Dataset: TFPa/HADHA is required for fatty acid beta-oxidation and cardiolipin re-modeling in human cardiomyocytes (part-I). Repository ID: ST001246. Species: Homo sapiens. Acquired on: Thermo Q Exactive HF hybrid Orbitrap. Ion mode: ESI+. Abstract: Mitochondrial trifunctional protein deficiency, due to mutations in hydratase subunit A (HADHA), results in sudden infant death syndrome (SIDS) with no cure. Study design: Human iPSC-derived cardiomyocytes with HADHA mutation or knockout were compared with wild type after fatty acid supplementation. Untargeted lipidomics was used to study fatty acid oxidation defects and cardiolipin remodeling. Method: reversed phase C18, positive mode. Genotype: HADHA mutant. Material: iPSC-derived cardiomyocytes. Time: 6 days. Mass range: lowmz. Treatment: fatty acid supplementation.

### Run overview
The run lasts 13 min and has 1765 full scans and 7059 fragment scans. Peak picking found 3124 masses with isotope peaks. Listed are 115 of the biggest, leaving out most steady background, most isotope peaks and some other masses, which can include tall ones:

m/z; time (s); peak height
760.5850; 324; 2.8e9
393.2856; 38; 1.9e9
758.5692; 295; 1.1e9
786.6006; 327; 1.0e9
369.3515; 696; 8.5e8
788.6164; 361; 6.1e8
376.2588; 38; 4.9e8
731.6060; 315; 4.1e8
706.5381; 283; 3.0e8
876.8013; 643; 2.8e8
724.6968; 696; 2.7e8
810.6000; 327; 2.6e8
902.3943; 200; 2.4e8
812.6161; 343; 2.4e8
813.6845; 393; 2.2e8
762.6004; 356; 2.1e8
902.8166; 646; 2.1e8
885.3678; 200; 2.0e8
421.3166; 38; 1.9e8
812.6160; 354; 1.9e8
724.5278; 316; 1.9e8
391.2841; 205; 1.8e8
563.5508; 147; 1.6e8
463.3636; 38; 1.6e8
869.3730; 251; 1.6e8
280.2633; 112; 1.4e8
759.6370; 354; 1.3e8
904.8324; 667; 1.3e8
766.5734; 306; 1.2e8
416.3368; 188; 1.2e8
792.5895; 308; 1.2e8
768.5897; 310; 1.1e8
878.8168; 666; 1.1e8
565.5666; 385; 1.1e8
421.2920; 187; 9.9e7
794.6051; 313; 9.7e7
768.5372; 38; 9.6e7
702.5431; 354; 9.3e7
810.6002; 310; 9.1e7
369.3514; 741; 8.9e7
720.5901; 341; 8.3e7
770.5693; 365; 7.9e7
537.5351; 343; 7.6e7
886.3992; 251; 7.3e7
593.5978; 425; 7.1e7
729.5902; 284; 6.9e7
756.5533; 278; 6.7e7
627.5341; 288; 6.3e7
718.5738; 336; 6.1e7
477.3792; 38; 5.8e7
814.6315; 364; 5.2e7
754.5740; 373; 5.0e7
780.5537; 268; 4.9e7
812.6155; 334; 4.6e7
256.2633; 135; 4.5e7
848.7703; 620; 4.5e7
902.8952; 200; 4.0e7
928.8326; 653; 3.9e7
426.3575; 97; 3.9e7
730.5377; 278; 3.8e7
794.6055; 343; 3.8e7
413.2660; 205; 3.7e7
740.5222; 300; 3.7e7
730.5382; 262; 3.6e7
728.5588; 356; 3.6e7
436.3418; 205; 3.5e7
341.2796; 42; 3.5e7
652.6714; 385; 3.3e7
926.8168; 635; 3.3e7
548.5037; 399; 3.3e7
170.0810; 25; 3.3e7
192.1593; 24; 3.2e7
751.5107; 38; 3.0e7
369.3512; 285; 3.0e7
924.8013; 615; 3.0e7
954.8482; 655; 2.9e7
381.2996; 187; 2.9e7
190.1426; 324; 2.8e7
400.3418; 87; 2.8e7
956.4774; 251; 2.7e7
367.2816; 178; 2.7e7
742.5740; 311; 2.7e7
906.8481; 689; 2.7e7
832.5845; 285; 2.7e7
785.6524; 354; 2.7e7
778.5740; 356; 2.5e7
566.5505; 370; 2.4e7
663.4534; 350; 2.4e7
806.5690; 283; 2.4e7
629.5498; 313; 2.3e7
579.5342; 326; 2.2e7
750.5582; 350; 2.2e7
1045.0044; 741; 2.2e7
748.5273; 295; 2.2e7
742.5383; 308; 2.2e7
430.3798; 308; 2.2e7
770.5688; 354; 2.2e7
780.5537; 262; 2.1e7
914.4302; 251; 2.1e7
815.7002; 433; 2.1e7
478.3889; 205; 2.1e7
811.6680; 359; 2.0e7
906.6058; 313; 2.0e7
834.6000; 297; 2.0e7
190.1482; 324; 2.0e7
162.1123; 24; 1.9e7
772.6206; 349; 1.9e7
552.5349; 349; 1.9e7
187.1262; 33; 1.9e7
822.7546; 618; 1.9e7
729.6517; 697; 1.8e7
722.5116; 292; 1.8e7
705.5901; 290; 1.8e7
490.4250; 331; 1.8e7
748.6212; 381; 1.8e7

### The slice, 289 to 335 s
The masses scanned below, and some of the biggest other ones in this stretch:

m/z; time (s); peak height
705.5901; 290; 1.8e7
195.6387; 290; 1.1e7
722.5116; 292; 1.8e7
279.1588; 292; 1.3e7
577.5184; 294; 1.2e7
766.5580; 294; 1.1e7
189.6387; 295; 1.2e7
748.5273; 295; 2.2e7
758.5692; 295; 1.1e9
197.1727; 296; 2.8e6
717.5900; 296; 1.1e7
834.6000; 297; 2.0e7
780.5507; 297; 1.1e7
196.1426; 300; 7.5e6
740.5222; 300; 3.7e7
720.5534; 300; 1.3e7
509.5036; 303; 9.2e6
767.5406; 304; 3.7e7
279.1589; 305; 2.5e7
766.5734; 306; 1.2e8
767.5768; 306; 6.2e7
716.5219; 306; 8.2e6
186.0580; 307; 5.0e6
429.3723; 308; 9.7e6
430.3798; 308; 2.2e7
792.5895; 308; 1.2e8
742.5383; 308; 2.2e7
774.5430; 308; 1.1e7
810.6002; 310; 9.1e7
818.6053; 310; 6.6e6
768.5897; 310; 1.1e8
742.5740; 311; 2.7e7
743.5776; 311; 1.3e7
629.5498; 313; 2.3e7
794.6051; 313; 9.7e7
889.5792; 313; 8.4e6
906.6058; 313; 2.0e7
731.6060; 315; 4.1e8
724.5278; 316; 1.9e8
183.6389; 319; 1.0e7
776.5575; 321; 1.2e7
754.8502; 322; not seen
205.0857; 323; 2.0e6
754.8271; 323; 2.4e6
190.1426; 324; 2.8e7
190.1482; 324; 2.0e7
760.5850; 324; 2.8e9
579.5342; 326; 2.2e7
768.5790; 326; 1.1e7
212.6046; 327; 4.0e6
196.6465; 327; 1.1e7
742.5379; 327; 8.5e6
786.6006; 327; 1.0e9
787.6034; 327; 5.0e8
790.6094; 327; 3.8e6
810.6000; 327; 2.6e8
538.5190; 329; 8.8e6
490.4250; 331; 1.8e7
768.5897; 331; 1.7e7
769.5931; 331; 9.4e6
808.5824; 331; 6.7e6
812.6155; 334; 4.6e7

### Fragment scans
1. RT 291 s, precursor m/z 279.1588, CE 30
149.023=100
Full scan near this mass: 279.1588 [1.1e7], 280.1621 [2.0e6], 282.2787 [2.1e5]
C16H23O4+; most likely C16H22O4 as [M+H]+. No structure assigned. Confidence 0.77. Likely class: Benzene and substituted derivatives.
Possible structures for C16H22O4 [M+H]+ (probability):
- 0.44 Dibutyl phthalate, CCCCOC(=O)c1ccccc1C(=O)OCCCC
- 0.11 Diisobutyl phthalate, CC(C)COC(=O)c1ccccc1C(=O)OCC(C)C
- 0.07 Octyl hydrogen phthalate, CCCCCCCCOC(=O)c1ccccc1C(=O)O
- 0.38 something else
Peak formulas, by exact mass:
- 149.023 C8H5O3+

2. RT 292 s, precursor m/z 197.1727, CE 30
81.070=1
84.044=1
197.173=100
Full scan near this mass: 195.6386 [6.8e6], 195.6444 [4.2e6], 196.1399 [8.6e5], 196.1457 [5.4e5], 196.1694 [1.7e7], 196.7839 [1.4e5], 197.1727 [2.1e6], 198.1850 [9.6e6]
Ion formula C12H22NO+; adduct and structure open. The selected precursor is its M+1 isotope peak. Confidence 0.97.

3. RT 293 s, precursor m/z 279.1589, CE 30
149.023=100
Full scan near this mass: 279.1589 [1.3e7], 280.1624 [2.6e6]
Tentatively Dibutyl phthalate, CCCCOC(=O)c1ccccc1C(=O)OCCCC or a related isomer (C16H22O4, [M+H]+). Confidence 0.57.
Possible structures for C16H22O4 [M+H]+ (probability):
- 0.44 Dibutyl phthalate, CCCCOC(=O)c1ccccc1C(=O)OCCCC
- 0.06 Diisobutyl phthalate, CC(C)COC(=O)c1ccccc1C(=O)OCC(C)C
- 0.05 Octyl hydrogen phthalate, CCCCCCCCOC(=O)c1ccccc1C(=O)O
- 0.45 something else
Peak formulas, by exact mass:
- 149.023 C8H5O3+

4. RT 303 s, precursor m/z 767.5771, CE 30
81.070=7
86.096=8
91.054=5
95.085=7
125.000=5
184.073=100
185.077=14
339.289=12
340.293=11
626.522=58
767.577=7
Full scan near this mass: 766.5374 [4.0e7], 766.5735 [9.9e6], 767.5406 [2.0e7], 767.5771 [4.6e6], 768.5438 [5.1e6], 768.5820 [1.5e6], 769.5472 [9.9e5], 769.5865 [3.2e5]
Ion formula C44H81NO7P+; adduct and structure open. Confidence 0.98. Likely class: Glycerophospholipids. The selected precursor is its M+1 isotope peak. The spectrum may be mixed.

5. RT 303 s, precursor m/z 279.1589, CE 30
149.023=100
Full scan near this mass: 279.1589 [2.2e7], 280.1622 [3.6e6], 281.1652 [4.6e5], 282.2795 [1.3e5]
Tentatively Dibutyl phthalate, CCCCOC(=O)c1ccccc1C(=O)OCCCC or a related isomer (C16H22O4, [M+H]+). Confidence 0.57.
Possible structures for C16H22O4 [M+H]+ (probability):
- 0.44 Dibutyl phthalate, CCCCOC(=O)c1ccccc1C(=O)OCCCC
- 0.06 Diisobutyl phthalate, CC(C)COC(=O)c1ccccc1C(=O)OCC(C)C
- 0.05 Octyl hydrogen phthalate, CCCCCCCCOC(=O)c1ccccc1C(=O)O
- 0.45 something else
Peak formulas, by exact mass:
- 149.023 C8H5O3+

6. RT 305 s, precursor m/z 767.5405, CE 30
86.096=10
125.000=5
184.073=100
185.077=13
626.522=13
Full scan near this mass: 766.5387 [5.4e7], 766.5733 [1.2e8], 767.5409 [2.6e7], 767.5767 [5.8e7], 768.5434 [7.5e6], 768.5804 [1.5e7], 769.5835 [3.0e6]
Ion formula C43H77NO8P+; adduct and structure open. The selected precursor is its M+1 isotope peak. Confidence 0.96. The spectrum may be mixed.

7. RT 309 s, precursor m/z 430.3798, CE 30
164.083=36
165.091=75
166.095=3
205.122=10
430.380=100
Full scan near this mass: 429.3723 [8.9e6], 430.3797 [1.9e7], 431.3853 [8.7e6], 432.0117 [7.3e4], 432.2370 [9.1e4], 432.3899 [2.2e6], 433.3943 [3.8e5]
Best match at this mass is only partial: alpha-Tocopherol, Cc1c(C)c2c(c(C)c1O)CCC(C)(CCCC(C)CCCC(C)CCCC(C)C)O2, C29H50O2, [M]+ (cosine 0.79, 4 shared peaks). No formula scored well. Small ions: 165.091 C10H13O2+.

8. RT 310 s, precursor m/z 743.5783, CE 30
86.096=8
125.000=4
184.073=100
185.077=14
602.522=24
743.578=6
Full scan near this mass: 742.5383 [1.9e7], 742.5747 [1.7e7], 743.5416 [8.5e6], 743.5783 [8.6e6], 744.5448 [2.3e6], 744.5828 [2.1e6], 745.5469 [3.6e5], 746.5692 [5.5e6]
Likely the lipid PC O-34:3 (C42H80NO7P, [M+H]+). The selected precursor is its M+1 isotope peak. Confidence 0.82.

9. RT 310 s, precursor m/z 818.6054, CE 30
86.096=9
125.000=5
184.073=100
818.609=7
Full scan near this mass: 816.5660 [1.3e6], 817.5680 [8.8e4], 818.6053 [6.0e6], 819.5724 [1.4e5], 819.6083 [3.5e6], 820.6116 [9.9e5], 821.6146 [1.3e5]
C48H85NO7P+; most likely C48H84NO7P as [M+H]+. No structure assigned. Confidence 0.90. Likely class: Glycerophospholipids.
Peak formulas, by exact mass:
- 86.096 C5H12N+
- 125.000 C2H6O4P+
- 184.073 C5H15NO4P+
- 818.609 precursor

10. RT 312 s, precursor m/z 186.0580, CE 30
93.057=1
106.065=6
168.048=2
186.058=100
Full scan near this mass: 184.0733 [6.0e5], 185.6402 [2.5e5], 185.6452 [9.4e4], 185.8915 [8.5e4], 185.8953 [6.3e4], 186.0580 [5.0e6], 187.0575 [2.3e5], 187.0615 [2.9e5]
Tentative composition C8H12NO2S+. The call may need more than this one scan. Confidence 0.79.
Peak formulas, by exact mass:
- 93.057 C6H7N+•
- 106.065 C7H8N+ (CH4O2S lost)
- 168.048 C8H10NOS+ (H2O lost)
- 186.058 precursor

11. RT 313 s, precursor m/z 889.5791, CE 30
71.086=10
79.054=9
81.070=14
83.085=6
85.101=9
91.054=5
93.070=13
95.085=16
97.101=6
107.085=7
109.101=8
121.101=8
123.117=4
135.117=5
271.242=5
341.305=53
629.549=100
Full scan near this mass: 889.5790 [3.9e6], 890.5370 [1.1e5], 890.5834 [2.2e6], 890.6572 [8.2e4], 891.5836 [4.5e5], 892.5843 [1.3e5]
A weak lead: PI 38:3, C47H85O13P, [M+H]+. Confidence 0.52.
Peak formulas, by exact mass:
- 71.086 C5H11+
- 79.054 C6H7+
- 81.070 C6H9+
- 83.085 C6H11+
- 85.101 C6H13+
- 91.054 C7H7+
- 93.070 C7H9+
- 95.085 C7H11+
- 97.101 C7H13+
- 107.085 C8H11+
- 109.101 C8H13+
- 121.101 C9H13+
- 123.117 C9H15+
- 135.117 C10H15+
- 271.242 C20H31+
- 341.305 C21H41O3+
- 629.549 C41H73O4+

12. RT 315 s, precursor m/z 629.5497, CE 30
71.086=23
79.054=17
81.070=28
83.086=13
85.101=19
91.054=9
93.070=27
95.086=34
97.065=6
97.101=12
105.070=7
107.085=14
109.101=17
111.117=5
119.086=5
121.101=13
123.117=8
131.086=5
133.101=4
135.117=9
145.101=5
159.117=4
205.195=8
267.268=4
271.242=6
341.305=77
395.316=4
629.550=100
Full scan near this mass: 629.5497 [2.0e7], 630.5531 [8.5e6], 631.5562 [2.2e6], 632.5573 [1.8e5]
Tentative composition C41H73O4+. Confidence 0.74.
Peak formulas, by exact mass:
- 71.086 C5H11+
- 79.054 C6H7+
- 81.070 C6H9+
- 83.086 C6H11+
- 85.101 C6H13+
- 91.054 C7H7+
- 93.070 C7H9+
- 95.086 C7H11+
- 97.065 C6H9O+
- 97.101 C7H13+
- 105.070 C8H9+
- 107.085 C8H11+
- 109.101 C8H13+
- 111.117 C8H15+
- 119.086 C9H11+
- 121.101 C9H13+
- 123.117 C9H15+
- 131.086 C10H11+
- 133.101 C10H13+
- 135.117 C10H15+
- 145.101 C11H13+
- 159.117 C12H15+
- 205.195 C15H25+
- 267.268 C18H35O+
- 271.242 C20H31+
- 341.305 C21H41O3+
- 395.316 C24H43O4+
- 629.550 precursor

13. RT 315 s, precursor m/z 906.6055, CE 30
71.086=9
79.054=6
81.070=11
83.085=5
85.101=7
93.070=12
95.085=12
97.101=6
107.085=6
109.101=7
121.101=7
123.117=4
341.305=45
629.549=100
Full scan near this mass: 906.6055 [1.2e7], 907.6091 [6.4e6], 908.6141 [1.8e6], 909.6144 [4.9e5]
Appears at about the same time as scan 11, and together they fit one molecule, C47H85O13P, as [M+H]+ there and [M+NH4]+ here. PI 38:3, C47H85O13P, [M+NH4]+; phosphatidylinositol by its class-specific fragments.
Peak formulas, by exact mass:
- 71.086 C5H11+
- 79.054 C6H7+
- 81.070 C6H9+
- 83.085 C6H11+
- 85.101 C6H13+
- 93.070 C7H9+
- 95.085 C7H11+
- 97.101 C7H13+
- 107.085 C8H11+
- 109.101 C8H13+
- 121.101 C9H13+
- 123.117 C9H15+
- 341.305 C21H41O3+
- 629.549 C41H73O4+

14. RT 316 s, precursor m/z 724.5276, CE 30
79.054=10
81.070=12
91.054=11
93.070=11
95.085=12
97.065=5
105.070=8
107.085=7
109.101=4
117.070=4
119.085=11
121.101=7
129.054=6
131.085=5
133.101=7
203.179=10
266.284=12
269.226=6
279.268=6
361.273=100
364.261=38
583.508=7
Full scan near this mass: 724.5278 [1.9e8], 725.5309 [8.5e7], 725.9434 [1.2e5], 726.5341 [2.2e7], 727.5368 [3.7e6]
A weak lead: PE O-36:5, C41H74NO7P, [M+H]+. Confidence 0.55.
Peak formulas, by exact mass:
- 79.054 C6H7+
- 81.070 C6H9+
- 91.054 C7H7+
- 93.070 C7H9+
- 95.085 C7H11+
- 97.065 C6H9O+
- 105.070 C8H9+
- 107.085 C8H11+
- 109.101 C8H13+
- 117.070 C9H9+
- 119.085 C9H11+
- 121.101 C9H13+
- 129.054 C6H9O3+
- 131.085 C10H11+
- 133.101 C10H13+
- 203.179 C15H23+
- 266.284 C18H36N+
- 269.226 C20H29+
- 279.268 C19H35O+
- 361.273 C23H37O3+
- 364.261 C18H39NO4P+
- 583.508 C39H67O3+

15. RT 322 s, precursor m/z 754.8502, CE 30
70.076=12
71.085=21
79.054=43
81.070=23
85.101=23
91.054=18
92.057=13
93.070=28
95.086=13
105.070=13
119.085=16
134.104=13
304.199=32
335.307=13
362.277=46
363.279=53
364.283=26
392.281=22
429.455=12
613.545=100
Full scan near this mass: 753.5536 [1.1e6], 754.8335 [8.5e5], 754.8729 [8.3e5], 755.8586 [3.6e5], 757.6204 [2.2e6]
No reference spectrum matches. No formula scored well. Small ions: 119.085 C9H11+, 105.070 C8H9+, 95.086 C7H11+, 93.070 C7H9+, 91.054 C7H7+, 85.101 C6H13+, 81.070 C6H9+, 79.054 C6H7+, 71.085 C5H11+.

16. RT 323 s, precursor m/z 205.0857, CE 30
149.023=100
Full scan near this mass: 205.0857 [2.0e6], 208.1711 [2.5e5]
Ion formula C12H13O3+; adduct and structure open. Confidence 0.99.
Peak formulas, by exact mass:
- 149.023 C8H5O3+ (C4H8 lost)

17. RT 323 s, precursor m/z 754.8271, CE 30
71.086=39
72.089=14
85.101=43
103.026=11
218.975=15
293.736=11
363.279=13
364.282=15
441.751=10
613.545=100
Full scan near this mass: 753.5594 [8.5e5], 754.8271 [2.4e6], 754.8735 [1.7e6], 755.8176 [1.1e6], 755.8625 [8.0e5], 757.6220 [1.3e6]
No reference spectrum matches. No formula scored well. Small ions: 85.101 C6H13+, 71.086 C5H11+.

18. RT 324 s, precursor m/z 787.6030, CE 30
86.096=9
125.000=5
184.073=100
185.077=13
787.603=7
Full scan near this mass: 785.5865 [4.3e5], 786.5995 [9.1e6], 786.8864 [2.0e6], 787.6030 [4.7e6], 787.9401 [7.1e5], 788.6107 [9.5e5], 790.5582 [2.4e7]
Ion formula C44H85NO8P+; adduct and structure open. The selected precursor is its M+1 isotope peak. Confidence 0.98.

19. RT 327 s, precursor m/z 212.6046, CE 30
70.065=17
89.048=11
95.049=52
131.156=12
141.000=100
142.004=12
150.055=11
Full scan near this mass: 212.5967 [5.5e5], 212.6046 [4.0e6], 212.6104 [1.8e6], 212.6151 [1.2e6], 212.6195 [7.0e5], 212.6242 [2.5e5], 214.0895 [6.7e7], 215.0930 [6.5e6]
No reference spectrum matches. No formula scored well. The spectrum may be mixed.

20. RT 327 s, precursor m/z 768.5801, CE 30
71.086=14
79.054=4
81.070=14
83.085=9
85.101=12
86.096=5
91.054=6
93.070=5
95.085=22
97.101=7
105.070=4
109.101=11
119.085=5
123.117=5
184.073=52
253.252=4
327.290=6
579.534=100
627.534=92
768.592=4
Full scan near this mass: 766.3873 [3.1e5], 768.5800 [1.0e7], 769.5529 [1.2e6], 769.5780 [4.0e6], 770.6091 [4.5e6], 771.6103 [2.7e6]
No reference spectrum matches. No formula scored well. Small ions: 109.101 C8H13+, 97.101 C7H13+, 95.085 C7H11+, 91.054 C7H7+, 85.101 C6H13+, 83.085 C6H11+, 81.070 C6H9+, 71.086 C5H11+.

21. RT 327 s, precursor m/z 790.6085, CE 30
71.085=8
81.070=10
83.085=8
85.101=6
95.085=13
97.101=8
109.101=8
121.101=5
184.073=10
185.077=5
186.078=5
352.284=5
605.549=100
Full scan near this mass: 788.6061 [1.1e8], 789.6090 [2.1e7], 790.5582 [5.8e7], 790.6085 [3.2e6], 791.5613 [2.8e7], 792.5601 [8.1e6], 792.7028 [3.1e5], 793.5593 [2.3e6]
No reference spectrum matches. No formula scored well. Small ions: 109.101 C8H13+, 97.101 C7H13+, 95.085 C7H11+, 85.101 C6H13+, 83.085 C6H11+, 81.070 C6H9+, 71.085 C5H11+. The spectrum may be mixed.

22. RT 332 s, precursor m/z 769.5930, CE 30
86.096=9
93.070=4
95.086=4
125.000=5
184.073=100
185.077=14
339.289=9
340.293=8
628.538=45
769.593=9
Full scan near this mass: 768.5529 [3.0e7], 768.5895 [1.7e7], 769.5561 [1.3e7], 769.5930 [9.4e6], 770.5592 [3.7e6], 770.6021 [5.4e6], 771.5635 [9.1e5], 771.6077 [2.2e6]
Likely the lipid LPC 36:4 (C44H82NO7P, [M+H]+). The selected precursor is its M+1 isotope peak. Confidence 0.85. The spectrum may be mixed.

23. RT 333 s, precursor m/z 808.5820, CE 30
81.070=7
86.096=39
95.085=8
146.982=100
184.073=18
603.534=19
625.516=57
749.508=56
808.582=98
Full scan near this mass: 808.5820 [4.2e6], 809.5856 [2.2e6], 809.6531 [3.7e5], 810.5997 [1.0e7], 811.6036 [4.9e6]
C44H84NNaO8P+; most likely C44H84NO8P as [M+Na]+. No structure assigned. Confidence 0.72. Likely class: Glycerophospholipids.
Peak formulas, by exact mass:
- 81.070 C6H9+
- 86.096 C5H12N+
- 95.085 C7H11+
- 146.982 C2H5NaO4P+
- 603.534 C39H71O4+
- 749.508 C41H75NaO8P+ (C3H9N lost)
- 808.582 precursor

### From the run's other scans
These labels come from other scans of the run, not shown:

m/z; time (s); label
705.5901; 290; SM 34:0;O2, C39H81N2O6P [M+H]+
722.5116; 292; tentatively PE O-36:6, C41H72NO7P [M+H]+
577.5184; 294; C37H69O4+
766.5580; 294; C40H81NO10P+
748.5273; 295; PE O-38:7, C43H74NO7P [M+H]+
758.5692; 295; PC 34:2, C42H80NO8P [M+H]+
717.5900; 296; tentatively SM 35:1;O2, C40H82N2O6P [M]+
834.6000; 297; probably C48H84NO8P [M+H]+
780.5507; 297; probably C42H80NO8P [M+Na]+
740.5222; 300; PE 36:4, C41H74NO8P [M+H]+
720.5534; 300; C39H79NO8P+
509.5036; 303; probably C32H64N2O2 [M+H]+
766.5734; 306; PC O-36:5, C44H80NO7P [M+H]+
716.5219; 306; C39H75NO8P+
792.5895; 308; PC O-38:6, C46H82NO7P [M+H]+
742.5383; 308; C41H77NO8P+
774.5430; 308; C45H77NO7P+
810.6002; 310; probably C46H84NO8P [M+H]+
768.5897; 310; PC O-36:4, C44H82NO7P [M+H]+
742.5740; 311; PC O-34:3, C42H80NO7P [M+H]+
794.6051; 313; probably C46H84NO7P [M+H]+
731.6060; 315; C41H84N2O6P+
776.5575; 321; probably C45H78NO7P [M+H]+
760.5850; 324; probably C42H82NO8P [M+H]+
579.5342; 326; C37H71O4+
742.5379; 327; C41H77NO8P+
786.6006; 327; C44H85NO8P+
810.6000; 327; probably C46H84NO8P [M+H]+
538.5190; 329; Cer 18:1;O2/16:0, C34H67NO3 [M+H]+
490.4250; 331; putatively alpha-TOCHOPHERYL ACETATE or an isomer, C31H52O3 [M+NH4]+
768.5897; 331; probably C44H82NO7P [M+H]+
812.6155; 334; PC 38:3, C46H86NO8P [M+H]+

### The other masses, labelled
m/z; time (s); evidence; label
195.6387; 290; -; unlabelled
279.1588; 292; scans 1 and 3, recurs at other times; tentatively Dibutyl phthalate or an isomer, C16H22O4 [M+H]+, usually a lab contaminant (perhaps background, or a peak's tail)
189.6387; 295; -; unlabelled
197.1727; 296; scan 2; perhaps an isotope peak of C12H22NO+
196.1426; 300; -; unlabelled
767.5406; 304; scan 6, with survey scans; probably an isotope peak of 766.5380
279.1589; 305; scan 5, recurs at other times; tentatively Dibutyl phthalate or an isomer, C16H22O4 [M+H]+, usually a lab contaminant (perhaps background, or a peak's tail)
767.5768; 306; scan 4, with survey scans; probably an isotope peak of 766.5734
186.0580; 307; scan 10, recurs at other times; tentatively C8H12NO2S+ (perhaps background, or a peak's tail)
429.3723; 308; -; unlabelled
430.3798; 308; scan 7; unlabelled
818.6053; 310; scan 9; probably C48H84NO7P [M+H]+
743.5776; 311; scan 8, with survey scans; probably an isotope peak of 742.5740
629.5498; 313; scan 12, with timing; C41H73O4+, probably an in-source fragment of the molecule that gives 906.6058 (PI 38:3)
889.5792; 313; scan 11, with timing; probably [M+H]+ of the molecule that gives 906.6058 (PI 38:3)
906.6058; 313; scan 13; PI 38:3, C47H85O13P [M+NH4]+
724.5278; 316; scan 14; tentatively PE O-36:5, C41H74NO7P [M+H]+
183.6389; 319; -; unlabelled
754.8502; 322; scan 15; unlabelled
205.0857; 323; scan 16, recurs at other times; C12H13O3+ (perhaps background, or a peak's tail)
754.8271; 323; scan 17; unlabelled
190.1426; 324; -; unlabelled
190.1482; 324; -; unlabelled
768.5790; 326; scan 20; unlabelled
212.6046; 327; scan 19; unlabelled
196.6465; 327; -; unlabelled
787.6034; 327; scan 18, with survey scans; probably an isotope peak of 786.6006
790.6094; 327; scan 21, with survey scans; probably an isotope peak of 786.6006
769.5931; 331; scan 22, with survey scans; probably an isotope peak of 768.5897
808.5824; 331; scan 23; probably C44H84NO8P [M+Na]+

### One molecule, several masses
- At 313 s, 3 masses probably come from one molecule, PI 38:3 (C47H85O13P): 906.6058 [M+NH4]+, 889.5792 [M+H]+ and 629.5498 fragment.